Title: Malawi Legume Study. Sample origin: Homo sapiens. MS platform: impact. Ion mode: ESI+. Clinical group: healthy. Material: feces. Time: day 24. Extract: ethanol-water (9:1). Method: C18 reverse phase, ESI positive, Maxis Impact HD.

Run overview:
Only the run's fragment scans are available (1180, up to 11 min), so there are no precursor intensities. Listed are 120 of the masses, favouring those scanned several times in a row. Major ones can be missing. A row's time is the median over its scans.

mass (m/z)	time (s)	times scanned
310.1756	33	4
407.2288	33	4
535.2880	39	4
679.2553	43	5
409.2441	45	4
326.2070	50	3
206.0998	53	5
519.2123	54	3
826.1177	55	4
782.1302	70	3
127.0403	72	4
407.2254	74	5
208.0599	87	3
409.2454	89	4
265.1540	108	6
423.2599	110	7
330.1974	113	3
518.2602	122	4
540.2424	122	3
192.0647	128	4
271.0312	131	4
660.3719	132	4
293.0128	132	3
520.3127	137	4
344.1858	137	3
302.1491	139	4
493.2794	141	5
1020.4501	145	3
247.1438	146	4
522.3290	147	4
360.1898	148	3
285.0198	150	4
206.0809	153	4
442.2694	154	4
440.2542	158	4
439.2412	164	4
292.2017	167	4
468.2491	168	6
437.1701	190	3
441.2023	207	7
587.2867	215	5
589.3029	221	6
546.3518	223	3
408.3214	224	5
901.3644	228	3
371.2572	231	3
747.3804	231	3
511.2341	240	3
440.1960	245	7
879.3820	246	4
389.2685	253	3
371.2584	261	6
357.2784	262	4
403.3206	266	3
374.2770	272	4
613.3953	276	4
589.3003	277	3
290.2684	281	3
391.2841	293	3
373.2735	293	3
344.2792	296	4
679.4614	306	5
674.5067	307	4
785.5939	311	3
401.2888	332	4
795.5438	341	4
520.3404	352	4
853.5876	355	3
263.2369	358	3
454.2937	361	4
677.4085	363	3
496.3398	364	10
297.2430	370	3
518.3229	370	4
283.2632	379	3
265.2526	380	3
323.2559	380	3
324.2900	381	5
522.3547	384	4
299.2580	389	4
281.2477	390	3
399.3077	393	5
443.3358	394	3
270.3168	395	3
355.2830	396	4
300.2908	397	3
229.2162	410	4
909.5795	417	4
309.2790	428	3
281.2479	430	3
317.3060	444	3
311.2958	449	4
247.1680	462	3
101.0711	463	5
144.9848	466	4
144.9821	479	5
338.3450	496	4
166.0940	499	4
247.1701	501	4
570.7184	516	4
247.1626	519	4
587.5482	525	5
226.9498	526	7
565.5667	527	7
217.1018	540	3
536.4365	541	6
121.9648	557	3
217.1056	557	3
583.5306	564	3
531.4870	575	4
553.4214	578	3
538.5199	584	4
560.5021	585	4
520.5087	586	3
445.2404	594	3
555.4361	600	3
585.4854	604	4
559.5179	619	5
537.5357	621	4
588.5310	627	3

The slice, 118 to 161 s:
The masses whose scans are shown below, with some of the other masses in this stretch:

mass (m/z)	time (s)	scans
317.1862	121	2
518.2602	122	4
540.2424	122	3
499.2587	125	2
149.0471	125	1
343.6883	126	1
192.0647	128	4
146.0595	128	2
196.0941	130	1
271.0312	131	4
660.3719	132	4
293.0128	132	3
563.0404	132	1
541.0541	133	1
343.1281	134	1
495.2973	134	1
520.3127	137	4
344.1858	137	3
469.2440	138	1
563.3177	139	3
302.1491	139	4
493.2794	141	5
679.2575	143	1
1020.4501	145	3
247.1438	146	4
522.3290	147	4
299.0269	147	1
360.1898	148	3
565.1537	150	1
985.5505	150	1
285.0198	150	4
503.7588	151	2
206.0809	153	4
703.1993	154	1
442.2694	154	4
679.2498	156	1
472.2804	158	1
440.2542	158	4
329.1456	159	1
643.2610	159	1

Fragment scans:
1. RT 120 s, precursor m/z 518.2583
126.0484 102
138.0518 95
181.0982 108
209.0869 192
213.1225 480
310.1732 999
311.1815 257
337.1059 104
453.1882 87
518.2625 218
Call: Ion C25H36N5O7+, likely [M+H]+ of C25H35N5O7; structure open. A better scan would help confirm this. Estimated probability 0.89.
Possible structures for C25H35N5O7 [M+H]+ (probability):
  O=C1CCC(C(=O)N2CCCC2C(=O)N2CCCC2C(=O)N2CCCC2C(=O)N2CCCC2C(=O)O)N1 (in silico), p=0.15
  other, p=0.85

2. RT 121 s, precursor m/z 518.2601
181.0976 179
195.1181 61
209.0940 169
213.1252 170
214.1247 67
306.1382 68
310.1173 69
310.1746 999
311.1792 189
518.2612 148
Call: Ion C25H36N5O7+, likely [M+H]+ of C25H35N5O7; structure open. Estimated probability 0.91.
Possible structures for C25H35N5O7 [M+H]+ (probability):
  O=C1CCC(C(=O)N2CCCC2C(=O)N2CCCC2C(=O)N2CCCC2C(=O)N2CCCC2C(=O)O)N1 (in silico), p=0.18
  other, p=0.82

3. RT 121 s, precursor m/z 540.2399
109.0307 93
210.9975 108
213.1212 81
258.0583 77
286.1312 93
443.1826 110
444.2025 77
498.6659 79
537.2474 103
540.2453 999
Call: Elutes with scan 1, and the two masses fit one molecule, C25H35N5O7, as [M+H]+ there and [M+Na]+ here. So this ion is probably C25H35N5NaO7+.

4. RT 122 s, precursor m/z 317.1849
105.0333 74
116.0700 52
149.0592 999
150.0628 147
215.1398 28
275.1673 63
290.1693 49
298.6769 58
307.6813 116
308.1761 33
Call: Fragments with one fitting formula: 116.0700 C5H10NO2+. Candidate ion formulas, none certain: C18H25N2O3+ 0.19.

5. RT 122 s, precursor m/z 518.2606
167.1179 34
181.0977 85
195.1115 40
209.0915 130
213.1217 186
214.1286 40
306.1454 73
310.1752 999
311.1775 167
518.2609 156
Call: Ion C25H36N5O7+, likely [M+H]+ of C25H35N5O7; structure open. Estimated probability 0.93.
Possible structures for C25H35N5O7 [M+H]+ (probability):
  O=C1CCC(C(=O)N2CCCC2C(=O)N2CCCC2C(=O)N2CCCC2C(=O)N2CCCC2C(=O)O)N1 (in silico), p=0.18
  other, p=0.82

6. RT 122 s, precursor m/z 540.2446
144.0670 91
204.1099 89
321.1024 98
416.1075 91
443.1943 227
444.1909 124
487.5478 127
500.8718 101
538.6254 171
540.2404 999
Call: Elutes with scan 1, and the two masses fit one molecule, C25H35N5O7, as [M+H]+ there and [M+Na]+ here. So this ion is probably C25H35N5NaO7+.

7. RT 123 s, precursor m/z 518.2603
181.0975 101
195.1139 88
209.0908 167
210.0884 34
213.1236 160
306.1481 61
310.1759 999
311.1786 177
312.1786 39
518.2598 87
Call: Ion C25H36N5O7+, likely [M+H]+ of C25H35N5O7; structure open. Estimated probability 0.93.
Possible structures for C25H35N5O7 [M+H]+ (probability):
  O=C1CCC(C(=O)N2CCCC2C(=O)N2CCCC2C(=O)N2CCCC2C(=O)N2CCCC2C(=O)O)N1 (in silico), p=0.18
  other, p=0.82

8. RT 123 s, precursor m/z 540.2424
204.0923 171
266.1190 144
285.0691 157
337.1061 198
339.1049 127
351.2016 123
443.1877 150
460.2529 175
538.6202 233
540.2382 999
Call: Elutes with scan 1, and together they fit one molecule, C25H35N5O7, as [M+H]+ there and [M+Na]+ here. So this ion is probably C25H35N5NaO7+.

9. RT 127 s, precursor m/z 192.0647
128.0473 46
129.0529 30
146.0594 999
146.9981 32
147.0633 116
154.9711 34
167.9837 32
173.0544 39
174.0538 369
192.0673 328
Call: Neutral losses: H2O to 174.0538, CH2O2 to 146.0594. Tentatively (2-oxo-2,3-dihydro-1H-indol-3-yl)acetic acid, O=C(O)CC1C(O)=Nc2ccccc21 (C10H9NO3, [M+H]+). A better scan would help confirm this. Estimated probability 0.57.
Possible structures for C10H9NO3 [M+H]+ (probability):
  (2-oxo-2,3-dihydro-1H-indol-3-yl)acetic acid, O=C(O)CC1C(O)=Nc2ccccc21, p=0.57
  5-hydroxyindole-3-acetic acid, O=C(O)Cc1c[nH]c2ccc(O)cc12, p=0.04
  other, p=0.39

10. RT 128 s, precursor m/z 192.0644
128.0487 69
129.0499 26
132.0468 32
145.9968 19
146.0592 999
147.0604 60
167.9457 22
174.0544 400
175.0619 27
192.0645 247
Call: Neutral losses: H2O to 174.0544, CH2O2 to 146.0592. [M+H]+ of C10H9NO3, probably (2-oxo-2,3-dihydro-1H-indol-3-yl)acetic acid, O=C(O)CC1C(O)=Nc2ccccc21. Estimated probability 0.78.
Possible structures for C10H9NO3 [M+H]+ (probability):
  (2-oxo-2,3-dihydro-1H-indol-3-yl)acetic acid, O=C(O)CC1C(O)=Nc2ccccc21, p=0.78
  4-hydroxy-1,2-dihydroquinoline-2-carboxylic acid, O=C(O)C1C=C(O)c2ccccc2N1, p=0.03
  other, p=0.19

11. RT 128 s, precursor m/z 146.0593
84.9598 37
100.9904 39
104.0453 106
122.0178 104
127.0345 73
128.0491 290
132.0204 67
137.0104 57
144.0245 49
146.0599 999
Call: Neutral losses: H2O to 128.0491. Best ion formula, uncertain: C9H8NO+. May be an in-source fragment.

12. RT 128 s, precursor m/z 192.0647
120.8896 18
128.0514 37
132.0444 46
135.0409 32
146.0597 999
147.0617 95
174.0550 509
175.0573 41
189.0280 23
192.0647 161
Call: Neutral losses: H2O to 174.0550, CH2O2 to 146.0597. Tentatively (2-oxo-2,3-dihydro-1H-indol-3-yl)acetic acid, O=C(O)CC1C(O)=Nc2ccccc21 (C10H9NO3, [M+H]+). A better scan would help confirm this. Estimated probability 0.53.
Possible structures for C10H9NO3 [M+H]+ (probability):
  (2-oxo-2,3-dihydro-1H-indol-3-yl)acetic acid, O=C(O)CC1C(O)=Nc2ccccc21, p=0.53
  5-hydroxyindole-3-acetic acid, O=C(O)Cc1c[nH]c2ccc(O)cc12, p=0.04
  other, p=0.43

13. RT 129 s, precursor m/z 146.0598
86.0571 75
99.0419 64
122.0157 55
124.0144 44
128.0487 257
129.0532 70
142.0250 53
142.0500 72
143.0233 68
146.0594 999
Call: Neutral losses: H2O to 128.0487. Composition C9H8NO+; not identified further. May be an in-source fragment.

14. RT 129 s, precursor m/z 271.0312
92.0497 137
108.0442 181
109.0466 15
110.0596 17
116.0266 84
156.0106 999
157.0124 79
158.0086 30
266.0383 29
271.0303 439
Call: [M+H]+ of sulfamethizole (C9H10N4O2S2); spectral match. Nc1ccc(S(=O)(=O)Nc2nnc(C)s2)cc1

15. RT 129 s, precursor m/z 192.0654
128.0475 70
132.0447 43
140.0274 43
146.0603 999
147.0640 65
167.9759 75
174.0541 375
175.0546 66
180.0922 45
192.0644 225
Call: Neutral losses: H2O to 174.0541, CH2O2 to 146.0603. Tentatively (2-oxo-2,3-dihydro-1H-indol-3-yl)acetic acid, O=C(O)CC1C(O)=Nc2ccccc21 (C10H9NO3, [M+H]+). A better scan would help confirm this. Estimated probability 0.57.
Possible structures for C10H9NO3 [M+H]+ (probability):
  (2-oxo-2,3-dihydro-1H-indol-3-yl)acetic acid, O=C(O)CC1C(O)=Nc2ccccc21, p=0.57
  5-hydroxyindole-3-acetic acid, O=C(O)Cc1c[nH]c2ccc(O)cc12, p=0.04
  other, p=0.39

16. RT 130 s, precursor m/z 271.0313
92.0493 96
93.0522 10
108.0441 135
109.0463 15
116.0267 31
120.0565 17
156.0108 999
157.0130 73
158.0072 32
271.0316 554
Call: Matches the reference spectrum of sulfamethizole. Formula C9H10N4O2S2, ion [M+H]+, structure Cc1nnc(NS(=O)(=O)c2ccc(N)cc2)s1.

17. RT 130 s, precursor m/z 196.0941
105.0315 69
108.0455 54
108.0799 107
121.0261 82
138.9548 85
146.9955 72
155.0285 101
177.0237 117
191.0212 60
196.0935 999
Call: Neutral losses: C3H9NO2 to 105.0315. Ion C8H15NNaO3+, likely [M+Na]+ of C8H15NO3; structure open.

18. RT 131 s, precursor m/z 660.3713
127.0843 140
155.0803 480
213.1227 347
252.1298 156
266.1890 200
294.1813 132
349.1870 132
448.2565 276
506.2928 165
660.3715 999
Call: Ion C32H50N7O8+, likely [M+H]+ of C32H49N7O8; structure open. A better scan would help confirm this. Estimated probability 0.88.
Possible structures for C32H49N7O8 [M+H]+ (probability):
  CC(C)C(NC(=O)C1CCCN1C(=O)C1CCCN1C(=O)C1CCCN1C(=O)CN)C(=O)N1CCCC1C(=O)N1CCCC1C(=O)O (in silico), p=0.12
  other, p=0.88

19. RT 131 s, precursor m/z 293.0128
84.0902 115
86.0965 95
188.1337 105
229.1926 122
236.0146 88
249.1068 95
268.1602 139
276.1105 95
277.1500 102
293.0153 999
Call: Appears at about the same time as scan 14, and together they fit one molecule, C9H10N4O2S2, as [M+H]+ there and [M+Na]+ here. That would make the ion C9H10N4NaO2S2+.

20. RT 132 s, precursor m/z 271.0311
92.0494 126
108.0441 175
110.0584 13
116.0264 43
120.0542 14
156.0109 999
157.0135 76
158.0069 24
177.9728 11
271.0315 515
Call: Neutral formula C9H10N4O2S2 ([M+H]+); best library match sulfamethizole, SMILES Cc1nnc(NS(=O)(=O)c2ccc(N)cc2)s1.

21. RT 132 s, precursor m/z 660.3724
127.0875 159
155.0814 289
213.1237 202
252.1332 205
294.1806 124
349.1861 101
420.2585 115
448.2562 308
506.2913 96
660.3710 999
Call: Ion C32H50N7O8+, likely [M+H]+ of C32H49N7O8; structure open. Estimated probability 0.91.
Possible structures for C32H49N7O8 [M+H]+ (probability):
  CC(C)C(NC(=O)C1CCCN1C(=O)C1CCCN1C(=O)C1CCCN1C(=O)CN)C(=O)N1CCCC1C(=O)N1CCCC1C(=O)O (in silico), p=0.15
  other, p=0.85

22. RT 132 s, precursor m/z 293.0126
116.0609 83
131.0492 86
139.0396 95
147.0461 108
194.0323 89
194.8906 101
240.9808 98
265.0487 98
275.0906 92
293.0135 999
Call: Appears at about the same time as scan 14, and together they fit one molecule, C9H10N4O2S2, as [M+H]+ there and [M+Na]+ here. That would make the ion C9H10N4NaO2S2+.

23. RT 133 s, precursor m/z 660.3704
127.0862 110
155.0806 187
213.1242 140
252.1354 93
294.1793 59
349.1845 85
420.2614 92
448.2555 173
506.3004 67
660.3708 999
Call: Ion C32H50N7O8+, likely [M+H]+ of C32H49N7O8; structure open. Estimated probability 0.91.
Possible structures for C32H49N7O8 [M+H]+ (probability):
  CC(C)C(NC(=O)C1CCCN1C(=O)C1CCCN1C(=O)C1CCCN1C(=O)CN)C(=O)N1CCCC1C(=O)N1CCCC1C(=O)O (in silico), p=0.15
  other, p=0.85

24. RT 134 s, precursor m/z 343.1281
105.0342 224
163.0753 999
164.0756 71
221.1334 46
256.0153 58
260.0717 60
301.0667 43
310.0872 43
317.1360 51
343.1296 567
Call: Best ion formula, uncertain: C18H19N2O5+. A better scan would help confirm this. Estimated probability 0.72.

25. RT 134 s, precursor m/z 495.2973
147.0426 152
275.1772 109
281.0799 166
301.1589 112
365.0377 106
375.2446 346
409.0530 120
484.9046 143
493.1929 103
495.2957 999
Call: Composition C28H39N4O4+; not identified further. A better scan would help confirm this.

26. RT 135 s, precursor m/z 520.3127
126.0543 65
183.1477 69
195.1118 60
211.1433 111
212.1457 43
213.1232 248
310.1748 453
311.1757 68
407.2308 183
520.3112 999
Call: Ion C26H42N5O6+, likely [M+H]+ of C26H41N5O6; structure open. Estimated probability 0.98. Class: Polypeptides.
Possible structures for C26H41N5O6 [M+H]+ (probability):
  CCC(C)C(N)C(=O)N1CCCC1C(=O)N1CCCC1C(=O)N1CCCC1C(=O)N1CCCC1C(=O)O (in silico), p=0.12
  CC(C)CC(N)C(=O)N1CCCC1C(=O)N1CCCC1C(=O)N1CCCC1C(=O)N1CCCC1C(=O)O (in silico), p=0.08
  other, p=0.80

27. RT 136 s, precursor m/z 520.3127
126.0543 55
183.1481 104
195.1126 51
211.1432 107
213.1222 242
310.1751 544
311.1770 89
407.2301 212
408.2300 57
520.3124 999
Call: Ion C26H42N5O6+, likely [M+H]+ of C26H41N5O6; structure open. Estimated probability 0.99.
Possible structures for C26H41N5O6 [M+H]+ (probability):
  CCC(C)C(N)C(=O)N1CCCC1C(=O)N1CCCC1C(=O)N1CCCC1C(=O)N1CCCC1C(=O)O (in silico), p=0.12
  CC(C)CC(N)C(=O)N1CCCC1C(=O)N1CCCC1C(=O)N1CCCC1C(=O)N1CCCC1C(=O)O (in silico), p=0.08
  other, p=0.80

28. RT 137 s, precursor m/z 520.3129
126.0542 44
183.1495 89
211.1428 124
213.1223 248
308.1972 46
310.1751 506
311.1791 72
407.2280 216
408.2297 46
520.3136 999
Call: Ion C26H42N5O6+, likely [M+H]+ of C26H41N5O6; structure open. Estimated probability 0.99. Class: Polypeptides.
Possible structures for C26H41N5O6 [M+H]+ (probability):
  CCC(C)C(N)C(=O)N1CCCC1C(=O)N1CCCC1C(=O)N1CCCC1C(=O)N1CCCC1C(=O)O (in silico), p=0.12
  CC(C)CC(N)C(=O)N1CCCC1C(=O)N1CCCC1C(=O)N1CCCC1C(=O)N1CCCC1C(=O)O (in silico), p=0.08
  other, p=0.80

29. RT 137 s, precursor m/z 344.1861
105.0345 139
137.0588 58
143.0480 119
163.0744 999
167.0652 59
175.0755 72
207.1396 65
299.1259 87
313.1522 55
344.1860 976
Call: Composition C20H26NO4+; not identified further. Estimated probability 0.93.

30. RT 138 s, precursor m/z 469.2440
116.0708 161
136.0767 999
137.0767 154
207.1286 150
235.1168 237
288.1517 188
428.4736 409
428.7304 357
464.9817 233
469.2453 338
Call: Fragments with one fitting formula: 136.0767 C8H10NO+, 116.0708 C5H10NO2+.

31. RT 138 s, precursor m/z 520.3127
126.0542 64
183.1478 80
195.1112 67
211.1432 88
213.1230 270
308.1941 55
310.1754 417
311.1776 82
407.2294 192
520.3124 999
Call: Ion C26H42N5O6+, likely [M+H]+ of C26H41N5O6; structure open. Estimated probability 0.99.
Possible structures for C26H41N5O6 [M+H]+ (probability):
  CCC(C)C(N)C(=O)N1CCCC1C(=O)N1CCCC1C(=O)N1CCCC1C(=O)N1CCCC1C(=O)O (in silico), p=0.12
  CC(C)CC(N)C(=O)N1CCCC1C(=O)N1CCCC1C(=O)N1CCCC1C(=O)N1CCCC1C(=O)O (in silico), p=0.08
  other, p=0.80

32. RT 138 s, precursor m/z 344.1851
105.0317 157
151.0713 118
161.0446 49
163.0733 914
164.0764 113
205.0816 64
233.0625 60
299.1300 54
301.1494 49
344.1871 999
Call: Best ion formula, uncertain: C20H26NO4+. Much of the strong signal is not assigned to this ion.

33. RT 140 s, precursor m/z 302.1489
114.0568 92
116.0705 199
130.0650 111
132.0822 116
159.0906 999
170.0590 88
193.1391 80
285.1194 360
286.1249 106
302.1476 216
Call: Tentatively trp-pro, NC(Cc1c[nH]c2ccccc12)C(=O)N1CCCC1C(=O)O or a related isomer (C16H19N3O3, [M+H]+). Estimated probability 0.51.

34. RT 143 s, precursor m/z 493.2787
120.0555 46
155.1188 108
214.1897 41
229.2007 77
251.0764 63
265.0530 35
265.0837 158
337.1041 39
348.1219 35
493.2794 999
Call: Ion C28H37N4O4+, likely [M+H]+ of C28H36N4O4; structure open. A better scan would help confirm this. Estimated probability 0.72.
Possible structures for C28H36N4O4 [M+H]+ (probability):
  O=C1C2c3cc(ccc3OC2c2ccc(O)cc2)C2CC(O)=NCCCN1CCCCNCCCN2, p=0.30
  O=C1CC2NCCCNCCCCN(CCCN1)C(=O)C1c3c(cccc32)OC1c1ccc(O)cc1, p=0.09
  O=C1CC2NCCCNCCCCN(CCCN1)C(=O)C=Cc1ccc(O)c(c1)Oc1ccc2cc1, p=0.04
  other, p=0.57

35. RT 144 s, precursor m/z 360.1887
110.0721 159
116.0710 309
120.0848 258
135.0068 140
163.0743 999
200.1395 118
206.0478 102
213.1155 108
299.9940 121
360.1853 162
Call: Fragments with one fitting formula: 116.0710 C5H10NO2+.

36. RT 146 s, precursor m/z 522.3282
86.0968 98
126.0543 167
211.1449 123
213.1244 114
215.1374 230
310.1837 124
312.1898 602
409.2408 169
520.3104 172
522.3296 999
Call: Ion C26H44N5O6+, likely [M+H]+ of C26H43N5O6; structure open. Estimated probability 0.94.
Possible structures for C26H43N5O6 [M+H]+ (probability):
  CCC(C)C(N)C(=O)N1CCCC1C(=O)N1CCCC1C(=O)N1CCCC1C(=O)NC(C(=O)O)C(C)C (in silico), p=0.08
  CC(C)CC(N)C(=O)N1CCCC1C(=O)N1CCCC1C(=O)N1CCCC1C(=O)NC(C(=O)O)C(C)C (in silico), p=0.08
  other, p=0.84

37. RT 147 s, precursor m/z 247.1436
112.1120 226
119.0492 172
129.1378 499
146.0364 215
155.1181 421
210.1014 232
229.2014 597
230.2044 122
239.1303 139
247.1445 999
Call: Best ion formula, uncertain: C14H19N2O2+. A better scan would help confirm this.

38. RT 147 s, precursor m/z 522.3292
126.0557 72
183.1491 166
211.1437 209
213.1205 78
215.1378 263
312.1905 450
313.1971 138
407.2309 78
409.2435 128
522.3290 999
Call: Ion C26H44N5O6+, likely [M+H]+ of C26H43N5O6; structure open. Estimated probability 0.94. Class: Polypeptides.
Possible structures for C26H43N5O6 [M+H]+ (probability):
  CCC(C)C(N)C(=O)N1CCCC1C(=O)N1CCCC1C(=O)N1CCCC1C(=O)NC(C(=O)O)C(C)C (in silico), p=0.08
  CC(C)CC(N)C(=O)N1CCCC1C(=O)N1CCCC1C(=O)N1CCCC1C(=O)NC(C(=O)O)C(C)C (in silico), p=0.08
  other, p=0.84

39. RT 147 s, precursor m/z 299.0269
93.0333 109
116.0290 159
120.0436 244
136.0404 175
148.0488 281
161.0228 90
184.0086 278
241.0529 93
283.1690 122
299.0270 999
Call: Ion C10H11N4O3S2+, likely [M+H]+ of C10H10N4O3S2; structure open.

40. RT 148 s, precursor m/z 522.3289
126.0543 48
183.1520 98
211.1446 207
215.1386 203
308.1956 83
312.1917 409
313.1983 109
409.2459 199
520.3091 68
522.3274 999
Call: Ion C26H44N5O6+, likely [M+H]+ of C26H43N5O6; structure open. Estimated probability 0.96.
Possible structures for C26H43N5O6 [M+H]+ (probability):
  CCC(C)C(N)C(=O)N1CCCC1C(=O)N1CCCC1C(=O)N1CCCC1C(=O)NC(C(=O)O)C(C)C (in silico), p=0.08
  CC(C)CC(N)C(=O)N1CCCC1C(=O)N1CCCC1C(=O)N1CCCC1C(=O)NC(C(=O)O)C(C)C (in silico), p=0.08
  other, p=0.84

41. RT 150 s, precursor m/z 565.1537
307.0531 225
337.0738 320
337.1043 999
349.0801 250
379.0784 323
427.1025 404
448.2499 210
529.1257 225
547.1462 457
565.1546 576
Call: Composition C26H29O14+; not identified further. Estimated probability 0.97.

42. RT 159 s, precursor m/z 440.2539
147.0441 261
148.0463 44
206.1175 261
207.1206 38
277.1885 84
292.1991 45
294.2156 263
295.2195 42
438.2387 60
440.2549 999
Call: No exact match. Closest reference: Dicoumaroyl Spermidine, O=C(C=Cc1ccc(O)cc1)NCCCCNCCCNC(=O)C=Cc1ccc(O)cc1 ([M+H]+ 438.2387), shifted by +2.0157 (+H2). 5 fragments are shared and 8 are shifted. Ion C25H34N3O4+, neutral C25H33N3O4. Treat the relationship as a lead only.

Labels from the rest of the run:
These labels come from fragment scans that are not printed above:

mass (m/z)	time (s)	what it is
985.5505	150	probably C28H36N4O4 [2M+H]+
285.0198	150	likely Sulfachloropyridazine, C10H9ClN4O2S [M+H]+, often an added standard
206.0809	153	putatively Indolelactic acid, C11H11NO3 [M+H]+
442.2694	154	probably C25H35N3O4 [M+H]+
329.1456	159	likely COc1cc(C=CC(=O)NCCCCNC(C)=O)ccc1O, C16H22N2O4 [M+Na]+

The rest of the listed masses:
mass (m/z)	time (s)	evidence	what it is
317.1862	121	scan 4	no label
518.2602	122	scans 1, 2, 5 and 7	probably C25H35N5O7 [M+H]+
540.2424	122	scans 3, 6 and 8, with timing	probably [M+Na]+ of the molecule that gives 518.2602 (C25H35N5O7)
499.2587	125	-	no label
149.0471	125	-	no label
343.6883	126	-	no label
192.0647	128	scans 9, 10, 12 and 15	likely (2-oxo-2,3-dihydro-1H-indol-3-yl)acetic acid, C10H9NO3 [M+H]+
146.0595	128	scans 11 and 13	tentatively C9H8NO+
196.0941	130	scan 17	probably C8H15NO3 [M+Na]+
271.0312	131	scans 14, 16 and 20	putatively sulfamethizole, C9H10N4O2S2 [M+H]+, often an added standard
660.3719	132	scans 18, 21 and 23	probably C32H49N7O8 [M+H]+
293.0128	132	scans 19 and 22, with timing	probably [M+Na]+ of the molecule that gives 271.0312 (putatively sulfamethizole), often an added standard
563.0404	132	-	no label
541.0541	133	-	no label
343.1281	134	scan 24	tentatively C18H19N2O5+
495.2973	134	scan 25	probably C28H39N4O4+
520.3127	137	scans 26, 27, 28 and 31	probably C26H41N5O6 [M+H]+
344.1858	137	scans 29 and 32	C20H26NO4+
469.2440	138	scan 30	no label
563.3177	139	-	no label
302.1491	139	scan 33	tentatively trp-pro or an isomer, C16H19N3O3 [M+H]+
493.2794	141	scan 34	probably C28H36N4O4 [M+H]+
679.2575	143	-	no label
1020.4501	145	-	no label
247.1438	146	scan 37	tentatively C14H19N2O2+
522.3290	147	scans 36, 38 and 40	probably C26H43N5O6 [M+H]+
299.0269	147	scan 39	probably C10H10N4O3S2 [M+H]+
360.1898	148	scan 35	no label
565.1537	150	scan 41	C26H29O14+
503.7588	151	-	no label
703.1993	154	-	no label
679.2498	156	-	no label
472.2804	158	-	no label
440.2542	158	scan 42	probably C25H33N3O4 [M+H]+
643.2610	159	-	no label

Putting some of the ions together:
- At 122 s, 2 masses probably come from one molecule, C25H35N5O7: 518.2602 [M+H]+ and 540.2424 [M+Na]+.
- At 131 s, 2 masses probably come from one molecule, putatively sulfamethizole (C9H10N4O2S2), often an added standard: 271.0312 [M+H]+ and 293.0128 [M+Na]+.